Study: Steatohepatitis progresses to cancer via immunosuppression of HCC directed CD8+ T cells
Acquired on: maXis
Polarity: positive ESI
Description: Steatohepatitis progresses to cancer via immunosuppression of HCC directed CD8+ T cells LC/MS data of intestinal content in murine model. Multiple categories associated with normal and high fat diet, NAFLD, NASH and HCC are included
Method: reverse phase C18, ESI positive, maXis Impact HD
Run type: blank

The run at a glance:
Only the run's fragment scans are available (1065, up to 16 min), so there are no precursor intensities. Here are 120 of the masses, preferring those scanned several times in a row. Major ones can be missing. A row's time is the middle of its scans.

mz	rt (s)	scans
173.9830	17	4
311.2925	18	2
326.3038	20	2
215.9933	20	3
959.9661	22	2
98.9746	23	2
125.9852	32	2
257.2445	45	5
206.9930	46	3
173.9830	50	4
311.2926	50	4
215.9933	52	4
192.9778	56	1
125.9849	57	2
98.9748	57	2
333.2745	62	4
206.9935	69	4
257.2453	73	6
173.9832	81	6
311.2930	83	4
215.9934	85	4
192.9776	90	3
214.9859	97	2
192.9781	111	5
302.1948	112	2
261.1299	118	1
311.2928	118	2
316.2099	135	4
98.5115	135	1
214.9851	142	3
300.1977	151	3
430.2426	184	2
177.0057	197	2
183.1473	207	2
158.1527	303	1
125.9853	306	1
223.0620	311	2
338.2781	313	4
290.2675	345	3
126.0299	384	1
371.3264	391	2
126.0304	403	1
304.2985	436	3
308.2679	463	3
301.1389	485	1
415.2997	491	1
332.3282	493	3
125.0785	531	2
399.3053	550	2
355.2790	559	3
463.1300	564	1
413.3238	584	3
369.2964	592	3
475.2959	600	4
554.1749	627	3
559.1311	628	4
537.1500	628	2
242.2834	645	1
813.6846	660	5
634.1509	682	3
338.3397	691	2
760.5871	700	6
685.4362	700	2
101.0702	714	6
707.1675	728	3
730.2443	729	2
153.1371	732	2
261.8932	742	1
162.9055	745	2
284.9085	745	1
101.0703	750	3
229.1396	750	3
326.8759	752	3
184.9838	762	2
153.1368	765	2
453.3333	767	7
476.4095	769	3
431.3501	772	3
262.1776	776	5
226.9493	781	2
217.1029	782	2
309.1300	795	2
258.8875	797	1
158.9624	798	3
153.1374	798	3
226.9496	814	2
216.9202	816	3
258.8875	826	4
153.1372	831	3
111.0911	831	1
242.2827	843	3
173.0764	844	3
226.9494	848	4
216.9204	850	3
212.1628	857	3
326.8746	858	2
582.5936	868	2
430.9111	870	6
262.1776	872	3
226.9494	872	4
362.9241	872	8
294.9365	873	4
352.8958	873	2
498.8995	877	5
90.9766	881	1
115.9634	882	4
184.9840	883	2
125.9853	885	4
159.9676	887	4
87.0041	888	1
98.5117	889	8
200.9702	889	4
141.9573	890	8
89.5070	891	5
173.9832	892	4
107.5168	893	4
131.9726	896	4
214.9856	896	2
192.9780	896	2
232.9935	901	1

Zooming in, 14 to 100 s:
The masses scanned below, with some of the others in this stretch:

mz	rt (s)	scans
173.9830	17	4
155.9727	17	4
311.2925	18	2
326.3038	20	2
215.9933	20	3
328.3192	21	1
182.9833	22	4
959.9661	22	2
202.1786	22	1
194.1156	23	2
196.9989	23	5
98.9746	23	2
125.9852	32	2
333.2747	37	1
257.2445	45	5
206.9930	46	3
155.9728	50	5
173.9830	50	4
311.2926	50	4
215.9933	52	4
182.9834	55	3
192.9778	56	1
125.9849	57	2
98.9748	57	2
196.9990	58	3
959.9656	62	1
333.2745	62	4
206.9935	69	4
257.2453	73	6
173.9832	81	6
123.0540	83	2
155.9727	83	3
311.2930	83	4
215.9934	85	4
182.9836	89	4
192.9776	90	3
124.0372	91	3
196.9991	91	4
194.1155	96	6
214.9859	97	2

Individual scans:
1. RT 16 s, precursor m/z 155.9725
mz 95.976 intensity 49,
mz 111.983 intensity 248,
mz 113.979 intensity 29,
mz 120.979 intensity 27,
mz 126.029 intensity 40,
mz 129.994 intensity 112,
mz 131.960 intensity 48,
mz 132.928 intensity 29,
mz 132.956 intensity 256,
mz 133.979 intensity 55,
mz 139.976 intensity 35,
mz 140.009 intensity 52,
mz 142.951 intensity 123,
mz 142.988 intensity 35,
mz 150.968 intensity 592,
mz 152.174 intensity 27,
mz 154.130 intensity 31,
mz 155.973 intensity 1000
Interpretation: Likely inorganic or metal-containing ion. Confidence 0.80.

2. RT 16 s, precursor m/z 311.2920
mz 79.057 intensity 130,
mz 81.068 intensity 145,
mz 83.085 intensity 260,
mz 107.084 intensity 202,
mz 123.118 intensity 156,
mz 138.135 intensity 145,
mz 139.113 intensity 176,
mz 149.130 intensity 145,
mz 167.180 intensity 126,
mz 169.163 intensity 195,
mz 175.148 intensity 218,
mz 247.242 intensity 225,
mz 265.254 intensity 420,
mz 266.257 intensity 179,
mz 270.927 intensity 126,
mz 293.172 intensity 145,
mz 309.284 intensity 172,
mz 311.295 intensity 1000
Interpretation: The ion is C20H39O2+. A better scan would help confirm this.

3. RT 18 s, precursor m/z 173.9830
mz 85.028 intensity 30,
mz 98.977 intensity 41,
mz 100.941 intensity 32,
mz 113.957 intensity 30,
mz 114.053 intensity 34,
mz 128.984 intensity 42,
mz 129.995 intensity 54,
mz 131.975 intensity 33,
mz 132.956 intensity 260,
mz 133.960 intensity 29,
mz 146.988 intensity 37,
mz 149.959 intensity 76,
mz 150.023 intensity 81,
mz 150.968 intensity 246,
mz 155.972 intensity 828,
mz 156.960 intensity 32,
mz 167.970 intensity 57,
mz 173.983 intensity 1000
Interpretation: Likely inorganic or metal-containing ion. Confidence 0.80.

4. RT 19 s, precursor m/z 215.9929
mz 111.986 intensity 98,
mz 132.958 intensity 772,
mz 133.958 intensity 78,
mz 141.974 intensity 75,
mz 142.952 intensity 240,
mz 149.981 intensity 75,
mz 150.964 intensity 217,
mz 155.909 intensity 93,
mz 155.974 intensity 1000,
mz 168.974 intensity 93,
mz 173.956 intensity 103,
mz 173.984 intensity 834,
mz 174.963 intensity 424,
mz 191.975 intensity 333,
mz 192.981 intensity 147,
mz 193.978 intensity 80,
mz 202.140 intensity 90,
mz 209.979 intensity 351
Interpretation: Likely inorganic or metal-containing ion. Confidence 0.80.

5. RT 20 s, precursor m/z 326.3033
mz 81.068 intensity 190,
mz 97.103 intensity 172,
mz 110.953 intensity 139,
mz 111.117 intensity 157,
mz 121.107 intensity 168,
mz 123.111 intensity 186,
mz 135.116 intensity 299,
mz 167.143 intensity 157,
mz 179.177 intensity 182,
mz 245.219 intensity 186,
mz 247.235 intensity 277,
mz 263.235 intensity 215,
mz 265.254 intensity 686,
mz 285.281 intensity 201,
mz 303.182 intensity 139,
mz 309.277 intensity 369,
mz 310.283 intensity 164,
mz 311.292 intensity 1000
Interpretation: Tentative composition C20H40NO2+.

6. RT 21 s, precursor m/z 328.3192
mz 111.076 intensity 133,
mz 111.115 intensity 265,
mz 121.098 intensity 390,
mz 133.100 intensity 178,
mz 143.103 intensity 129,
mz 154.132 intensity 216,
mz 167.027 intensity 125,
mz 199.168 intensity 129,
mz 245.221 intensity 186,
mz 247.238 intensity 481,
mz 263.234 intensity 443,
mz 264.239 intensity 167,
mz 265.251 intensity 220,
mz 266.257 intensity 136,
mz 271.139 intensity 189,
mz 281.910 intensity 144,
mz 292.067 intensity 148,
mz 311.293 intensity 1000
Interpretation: Tentative composition C20H42NO2+. Some main peaks are unassigned, so the spectrum may be mixed.

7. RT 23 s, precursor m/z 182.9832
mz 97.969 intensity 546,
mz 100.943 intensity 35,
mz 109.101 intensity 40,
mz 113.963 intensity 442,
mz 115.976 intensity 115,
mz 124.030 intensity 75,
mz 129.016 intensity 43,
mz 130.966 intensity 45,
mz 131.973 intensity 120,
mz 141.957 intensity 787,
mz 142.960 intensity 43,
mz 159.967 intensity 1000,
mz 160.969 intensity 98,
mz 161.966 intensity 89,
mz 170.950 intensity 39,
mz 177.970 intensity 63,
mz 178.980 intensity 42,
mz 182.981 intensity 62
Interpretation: Likely inorganic or metal-containing ion. Confidence 0.80.

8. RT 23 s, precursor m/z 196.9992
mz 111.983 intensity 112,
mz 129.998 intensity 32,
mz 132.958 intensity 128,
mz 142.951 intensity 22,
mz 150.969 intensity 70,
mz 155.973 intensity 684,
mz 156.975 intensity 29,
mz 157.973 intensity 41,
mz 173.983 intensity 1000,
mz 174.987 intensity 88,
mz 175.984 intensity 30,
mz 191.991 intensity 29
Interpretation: Likely inorganic or metal-containing ion. Confidence 0.80.

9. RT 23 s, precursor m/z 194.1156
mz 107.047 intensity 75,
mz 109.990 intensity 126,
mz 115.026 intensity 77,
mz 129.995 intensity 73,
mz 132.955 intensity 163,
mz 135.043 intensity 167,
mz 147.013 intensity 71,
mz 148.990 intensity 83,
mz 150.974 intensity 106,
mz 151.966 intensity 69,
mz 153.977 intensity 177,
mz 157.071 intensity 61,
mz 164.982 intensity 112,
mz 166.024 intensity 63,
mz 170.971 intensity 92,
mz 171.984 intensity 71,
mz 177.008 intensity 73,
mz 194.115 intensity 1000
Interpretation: Tentative composition C11H16NO2+. A better scan would help confirm this.

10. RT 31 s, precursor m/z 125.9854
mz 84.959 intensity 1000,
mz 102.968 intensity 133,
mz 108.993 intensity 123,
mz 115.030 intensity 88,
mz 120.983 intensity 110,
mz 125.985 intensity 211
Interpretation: Reads as calcium adduct ion (CaC3H4NO2+). Confidence 0.89.

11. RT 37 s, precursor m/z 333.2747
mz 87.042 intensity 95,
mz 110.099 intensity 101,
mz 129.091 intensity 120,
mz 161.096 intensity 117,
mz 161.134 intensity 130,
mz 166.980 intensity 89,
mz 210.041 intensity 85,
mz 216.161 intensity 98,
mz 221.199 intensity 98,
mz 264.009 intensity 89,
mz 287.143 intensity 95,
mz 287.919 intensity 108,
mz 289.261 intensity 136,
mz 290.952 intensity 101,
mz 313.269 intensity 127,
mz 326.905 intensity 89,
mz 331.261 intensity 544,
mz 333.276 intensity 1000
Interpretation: Tentative composition C22H37O2+. A better scan would help confirm this.

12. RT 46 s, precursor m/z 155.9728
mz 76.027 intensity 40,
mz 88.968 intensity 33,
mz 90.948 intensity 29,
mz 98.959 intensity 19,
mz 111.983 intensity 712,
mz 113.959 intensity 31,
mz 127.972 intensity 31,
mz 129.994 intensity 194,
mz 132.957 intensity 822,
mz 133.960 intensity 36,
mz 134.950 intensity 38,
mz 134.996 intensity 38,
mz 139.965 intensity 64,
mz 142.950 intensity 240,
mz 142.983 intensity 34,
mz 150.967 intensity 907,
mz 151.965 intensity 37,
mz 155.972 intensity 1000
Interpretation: Likely inorganic or metal-containing ion. Confidence 0.80.

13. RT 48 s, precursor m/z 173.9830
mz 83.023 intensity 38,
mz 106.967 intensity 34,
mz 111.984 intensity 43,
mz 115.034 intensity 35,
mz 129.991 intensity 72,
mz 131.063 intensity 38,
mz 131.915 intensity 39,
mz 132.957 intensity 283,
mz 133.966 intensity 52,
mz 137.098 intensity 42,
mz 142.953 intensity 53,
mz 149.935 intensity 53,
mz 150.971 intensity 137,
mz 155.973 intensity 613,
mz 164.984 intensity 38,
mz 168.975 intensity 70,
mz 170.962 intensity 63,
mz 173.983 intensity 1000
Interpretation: Tentative composition C3H3ClFN3NaO+. A better scan would help confirm this. Confidence 0.65.
Peaks:
  83.023 C3H3N2O+ (loss of ClFNNa)
  106.967 CH2ClFNaO+ (loss of C2HN3)
  155.973 C3HClFN3Na+ (loss of H2O)
  173.983 C3H3ClFN3NaO+ precursor

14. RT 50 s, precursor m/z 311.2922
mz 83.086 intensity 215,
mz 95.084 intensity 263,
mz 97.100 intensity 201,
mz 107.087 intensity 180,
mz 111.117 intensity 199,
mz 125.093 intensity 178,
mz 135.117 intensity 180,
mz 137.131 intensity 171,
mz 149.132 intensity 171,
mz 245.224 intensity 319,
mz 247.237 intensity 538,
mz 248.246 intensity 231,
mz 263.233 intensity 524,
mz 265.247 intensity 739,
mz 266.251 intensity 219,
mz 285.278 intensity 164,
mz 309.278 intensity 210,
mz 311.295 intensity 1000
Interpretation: The ion is C20H39O2+. A better scan would help confirm this. Some main peaks are unassigned, so the spectrum may be mixed.

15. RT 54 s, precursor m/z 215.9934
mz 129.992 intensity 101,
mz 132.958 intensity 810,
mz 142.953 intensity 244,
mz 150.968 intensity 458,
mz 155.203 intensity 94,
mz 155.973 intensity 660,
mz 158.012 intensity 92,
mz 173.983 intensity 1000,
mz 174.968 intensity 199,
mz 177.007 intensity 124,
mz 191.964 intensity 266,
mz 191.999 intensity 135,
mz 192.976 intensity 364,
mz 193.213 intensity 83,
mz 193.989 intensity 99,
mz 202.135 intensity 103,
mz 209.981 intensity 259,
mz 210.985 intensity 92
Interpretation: Likely inorganic or metal-containing ion. Confidence 0.80.

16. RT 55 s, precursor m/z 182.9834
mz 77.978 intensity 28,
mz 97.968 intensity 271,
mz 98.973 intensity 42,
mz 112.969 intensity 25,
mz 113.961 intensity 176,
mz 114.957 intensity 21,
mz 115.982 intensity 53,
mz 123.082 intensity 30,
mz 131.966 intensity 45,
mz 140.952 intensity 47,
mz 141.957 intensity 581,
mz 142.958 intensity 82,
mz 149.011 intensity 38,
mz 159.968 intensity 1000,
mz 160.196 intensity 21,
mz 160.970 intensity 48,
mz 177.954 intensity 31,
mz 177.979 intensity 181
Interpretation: Likely inorganic or metal-containing ion. Confidence 0.80.

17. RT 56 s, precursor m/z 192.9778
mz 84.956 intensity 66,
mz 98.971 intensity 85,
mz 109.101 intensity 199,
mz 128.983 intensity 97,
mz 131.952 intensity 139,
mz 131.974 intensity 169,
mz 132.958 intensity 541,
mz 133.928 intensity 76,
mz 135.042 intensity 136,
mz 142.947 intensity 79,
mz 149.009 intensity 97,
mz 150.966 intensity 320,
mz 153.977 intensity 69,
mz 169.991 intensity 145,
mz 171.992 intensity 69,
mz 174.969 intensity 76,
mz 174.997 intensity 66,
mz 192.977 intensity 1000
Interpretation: Precursor loses C2H2O to 150.966, C2H4O2 to 132.958.

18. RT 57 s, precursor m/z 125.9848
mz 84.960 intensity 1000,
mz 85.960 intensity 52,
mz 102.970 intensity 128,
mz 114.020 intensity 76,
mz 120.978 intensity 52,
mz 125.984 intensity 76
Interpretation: Reads as calcium adduct ion (CaC3H4NO2+). Confidence 0.89.

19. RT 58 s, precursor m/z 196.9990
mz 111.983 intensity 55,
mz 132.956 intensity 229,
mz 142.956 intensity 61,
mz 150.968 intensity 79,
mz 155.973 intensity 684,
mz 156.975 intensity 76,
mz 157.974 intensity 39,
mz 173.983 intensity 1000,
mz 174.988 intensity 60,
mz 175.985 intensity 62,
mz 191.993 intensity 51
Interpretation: Likely inorganic or metal-containing ion. Confidence 0.80.

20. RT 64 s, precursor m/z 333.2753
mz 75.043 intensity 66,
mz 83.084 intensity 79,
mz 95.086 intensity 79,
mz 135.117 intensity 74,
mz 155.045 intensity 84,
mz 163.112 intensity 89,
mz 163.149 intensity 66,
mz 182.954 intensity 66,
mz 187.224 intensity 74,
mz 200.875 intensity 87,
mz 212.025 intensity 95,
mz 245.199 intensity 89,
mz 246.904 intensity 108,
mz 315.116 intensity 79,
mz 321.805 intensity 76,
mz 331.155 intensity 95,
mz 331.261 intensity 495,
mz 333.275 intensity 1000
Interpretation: The ion is C20H38NaO2+. This ion alone may not settle the call.

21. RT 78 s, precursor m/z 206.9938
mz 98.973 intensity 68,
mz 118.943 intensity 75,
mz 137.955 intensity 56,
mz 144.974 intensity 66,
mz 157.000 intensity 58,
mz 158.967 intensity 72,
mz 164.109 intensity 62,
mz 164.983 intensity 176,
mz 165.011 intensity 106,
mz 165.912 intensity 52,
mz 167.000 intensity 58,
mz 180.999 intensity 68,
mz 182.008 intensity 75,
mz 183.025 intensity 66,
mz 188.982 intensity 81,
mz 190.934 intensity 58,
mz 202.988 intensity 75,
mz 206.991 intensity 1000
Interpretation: Precursor loses H2O to 188.982, C2H2O to 164.983.

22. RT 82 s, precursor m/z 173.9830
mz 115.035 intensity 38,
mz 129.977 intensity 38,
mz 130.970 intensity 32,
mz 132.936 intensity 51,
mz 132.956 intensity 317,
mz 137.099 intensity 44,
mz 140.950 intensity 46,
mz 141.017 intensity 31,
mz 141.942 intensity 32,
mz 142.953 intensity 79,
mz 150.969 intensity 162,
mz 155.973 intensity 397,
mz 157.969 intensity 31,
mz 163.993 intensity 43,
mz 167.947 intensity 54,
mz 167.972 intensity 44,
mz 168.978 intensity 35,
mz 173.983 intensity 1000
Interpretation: Likely inorganic or metal-containing ion. A better scan would help confirm this. Confidence 0.78.

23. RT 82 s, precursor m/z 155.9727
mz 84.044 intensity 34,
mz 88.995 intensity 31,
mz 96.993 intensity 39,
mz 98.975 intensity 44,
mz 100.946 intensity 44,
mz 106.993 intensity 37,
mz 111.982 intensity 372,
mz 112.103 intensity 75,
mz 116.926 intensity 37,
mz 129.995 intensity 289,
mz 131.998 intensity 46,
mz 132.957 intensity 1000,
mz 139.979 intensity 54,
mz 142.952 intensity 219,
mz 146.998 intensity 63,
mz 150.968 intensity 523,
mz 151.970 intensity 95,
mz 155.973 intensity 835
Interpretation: Likely inorganic or metal-containing ion. Confidence 0.80.

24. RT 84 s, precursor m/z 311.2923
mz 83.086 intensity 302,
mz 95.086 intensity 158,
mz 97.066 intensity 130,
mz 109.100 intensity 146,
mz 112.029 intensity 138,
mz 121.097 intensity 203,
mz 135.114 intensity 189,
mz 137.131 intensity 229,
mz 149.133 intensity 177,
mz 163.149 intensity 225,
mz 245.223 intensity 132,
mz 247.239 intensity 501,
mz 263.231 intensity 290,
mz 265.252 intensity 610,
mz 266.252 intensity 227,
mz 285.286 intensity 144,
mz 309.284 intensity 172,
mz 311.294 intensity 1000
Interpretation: C20H39O2+; most likely C20H38O2 as [M+H]+. No structure assigned.

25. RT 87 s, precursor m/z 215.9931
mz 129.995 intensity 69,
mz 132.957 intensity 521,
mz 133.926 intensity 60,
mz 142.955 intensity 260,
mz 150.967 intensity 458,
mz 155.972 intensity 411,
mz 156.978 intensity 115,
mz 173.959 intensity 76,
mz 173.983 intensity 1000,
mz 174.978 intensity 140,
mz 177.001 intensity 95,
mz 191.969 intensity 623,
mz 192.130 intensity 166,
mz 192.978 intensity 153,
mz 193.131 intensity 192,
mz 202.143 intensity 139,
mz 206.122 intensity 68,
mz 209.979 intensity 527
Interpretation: Tentative composition C5H7NNaO5S+. Confidence 0.51.
Peaks:
  129.995 C4H4NO2S+ (loss of CH3NaO3)
  132.957 CH2NaO4S+ (loss of C4H5NO)
  150.967 CH4NaO5S+ (loss of C4H3N)
  155.972 C3H3NNaO3S+ (loss of C2H4O2)
  173.983 C3H5NNaO4S+ (loss of C2H2O)

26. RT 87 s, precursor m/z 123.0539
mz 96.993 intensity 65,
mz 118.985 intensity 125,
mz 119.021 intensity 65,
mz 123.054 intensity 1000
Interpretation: Tentative composition C6H7N2O+. A better scan would help confirm this.

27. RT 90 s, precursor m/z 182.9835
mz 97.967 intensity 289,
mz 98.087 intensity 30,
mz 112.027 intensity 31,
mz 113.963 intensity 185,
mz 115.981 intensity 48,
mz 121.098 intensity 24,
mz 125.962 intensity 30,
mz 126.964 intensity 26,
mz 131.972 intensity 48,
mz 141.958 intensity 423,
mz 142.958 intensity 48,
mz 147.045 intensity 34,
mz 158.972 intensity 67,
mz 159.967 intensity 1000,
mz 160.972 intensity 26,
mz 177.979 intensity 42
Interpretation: Likely inorganic or metal-containing ion. Confidence 0.80.

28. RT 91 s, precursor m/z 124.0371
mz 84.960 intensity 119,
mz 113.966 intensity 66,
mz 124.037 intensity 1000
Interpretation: Likely inorganic or metal-containing ion. A better scan would help confirm this. Confidence 0.78.

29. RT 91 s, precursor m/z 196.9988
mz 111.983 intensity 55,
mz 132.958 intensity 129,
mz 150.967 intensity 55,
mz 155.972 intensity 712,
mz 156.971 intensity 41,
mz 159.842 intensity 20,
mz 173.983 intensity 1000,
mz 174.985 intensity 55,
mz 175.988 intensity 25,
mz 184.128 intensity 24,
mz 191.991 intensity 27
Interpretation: Likely inorganic or metal-containing ion. Confidence 0.80.

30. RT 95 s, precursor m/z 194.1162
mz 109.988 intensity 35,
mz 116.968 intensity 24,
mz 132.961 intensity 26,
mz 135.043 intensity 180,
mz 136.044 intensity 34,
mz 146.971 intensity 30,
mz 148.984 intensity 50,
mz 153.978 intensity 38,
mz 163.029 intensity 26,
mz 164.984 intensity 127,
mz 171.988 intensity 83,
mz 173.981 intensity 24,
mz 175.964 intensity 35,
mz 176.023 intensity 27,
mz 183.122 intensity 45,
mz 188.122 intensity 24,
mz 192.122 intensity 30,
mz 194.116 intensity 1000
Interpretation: Tentative composition C11H16NO2+. A better scan would help confirm this.

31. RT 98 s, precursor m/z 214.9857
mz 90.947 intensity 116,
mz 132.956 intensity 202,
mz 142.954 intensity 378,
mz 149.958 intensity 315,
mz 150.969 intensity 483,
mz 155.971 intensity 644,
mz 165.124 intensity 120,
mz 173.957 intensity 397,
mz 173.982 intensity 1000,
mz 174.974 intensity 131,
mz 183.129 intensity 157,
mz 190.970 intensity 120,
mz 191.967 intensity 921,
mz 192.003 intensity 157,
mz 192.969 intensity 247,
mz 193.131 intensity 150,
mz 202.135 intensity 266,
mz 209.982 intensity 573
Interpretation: Likely inorganic or metal-containing ion. A better scan would help confirm this. Confidence 0.75.

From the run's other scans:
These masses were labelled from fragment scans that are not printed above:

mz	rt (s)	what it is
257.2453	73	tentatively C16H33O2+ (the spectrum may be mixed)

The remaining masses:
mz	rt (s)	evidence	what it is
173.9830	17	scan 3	probably an inorganic or metal-containing ion
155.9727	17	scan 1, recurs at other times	probably an inorganic or metal-containing ion (perhaps background, or a peak's tail)
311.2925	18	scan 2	probably C20H39O2+
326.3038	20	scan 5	tentatively C20H40NO2+
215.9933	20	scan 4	probably an inorganic or metal-containing ion
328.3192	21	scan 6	tentatively C20H42NO2+ (the spectrum may be mixed)
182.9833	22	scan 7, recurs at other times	probably an inorganic or metal-containing ion (perhaps background, or a peak's tail)
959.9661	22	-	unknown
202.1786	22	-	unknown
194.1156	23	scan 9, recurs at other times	tentatively C11H16NO2+ (perhaps background, or a peak's tail)
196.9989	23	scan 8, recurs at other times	probably an inorganic or metal-containing ion (perhaps background, or a peak's tail)
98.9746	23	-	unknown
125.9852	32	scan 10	probably a calcium adduct ion
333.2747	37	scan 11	tentatively C22H37O2+
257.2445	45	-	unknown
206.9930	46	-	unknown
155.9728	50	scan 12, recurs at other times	probably an inorganic or metal-containing ion (perhaps background, or a peak's tail)
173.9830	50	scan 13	tentatively C3H3ClFN3NaO+
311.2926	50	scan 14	probably C20H39O2+ (the spectrum may be mixed)
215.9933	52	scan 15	probably an inorganic or metal-containing ion
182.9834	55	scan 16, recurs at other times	probably an inorganic or metal-containing ion (perhaps background, or a peak's tail)
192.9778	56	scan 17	unknown
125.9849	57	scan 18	probably a calcium adduct ion
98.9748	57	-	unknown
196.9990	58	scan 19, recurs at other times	probably an inorganic or metal-containing ion (perhaps background, or a peak's tail)
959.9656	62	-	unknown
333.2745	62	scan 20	probably C20H38NaO2+
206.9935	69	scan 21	unknown
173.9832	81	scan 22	probably an inorganic or metal-containing ion
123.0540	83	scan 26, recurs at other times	tentatively C6H7N2O+ (perhaps background, or a peak's tail)
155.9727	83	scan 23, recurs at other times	probably an inorganic or metal-containing ion (perhaps background, or a peak's tail)
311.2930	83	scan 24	probably C20H38O2 [M+H]+
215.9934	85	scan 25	tentatively C5H7NNaO5S+
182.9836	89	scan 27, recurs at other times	probably an inorganic or metal-containing ion (perhaps background, or a peak's tail)
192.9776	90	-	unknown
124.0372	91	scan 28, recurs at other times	probably an inorganic or metal-containing ion (perhaps background, or a peak's tail)
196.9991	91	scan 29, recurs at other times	probably an inorganic or metal-containing ion (perhaps background, or a peak's tail)
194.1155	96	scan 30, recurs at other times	tentatively C11H16NO2+ (perhaps background, or a peak's tail)
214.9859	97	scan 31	probably an inorganic or metal-containing ion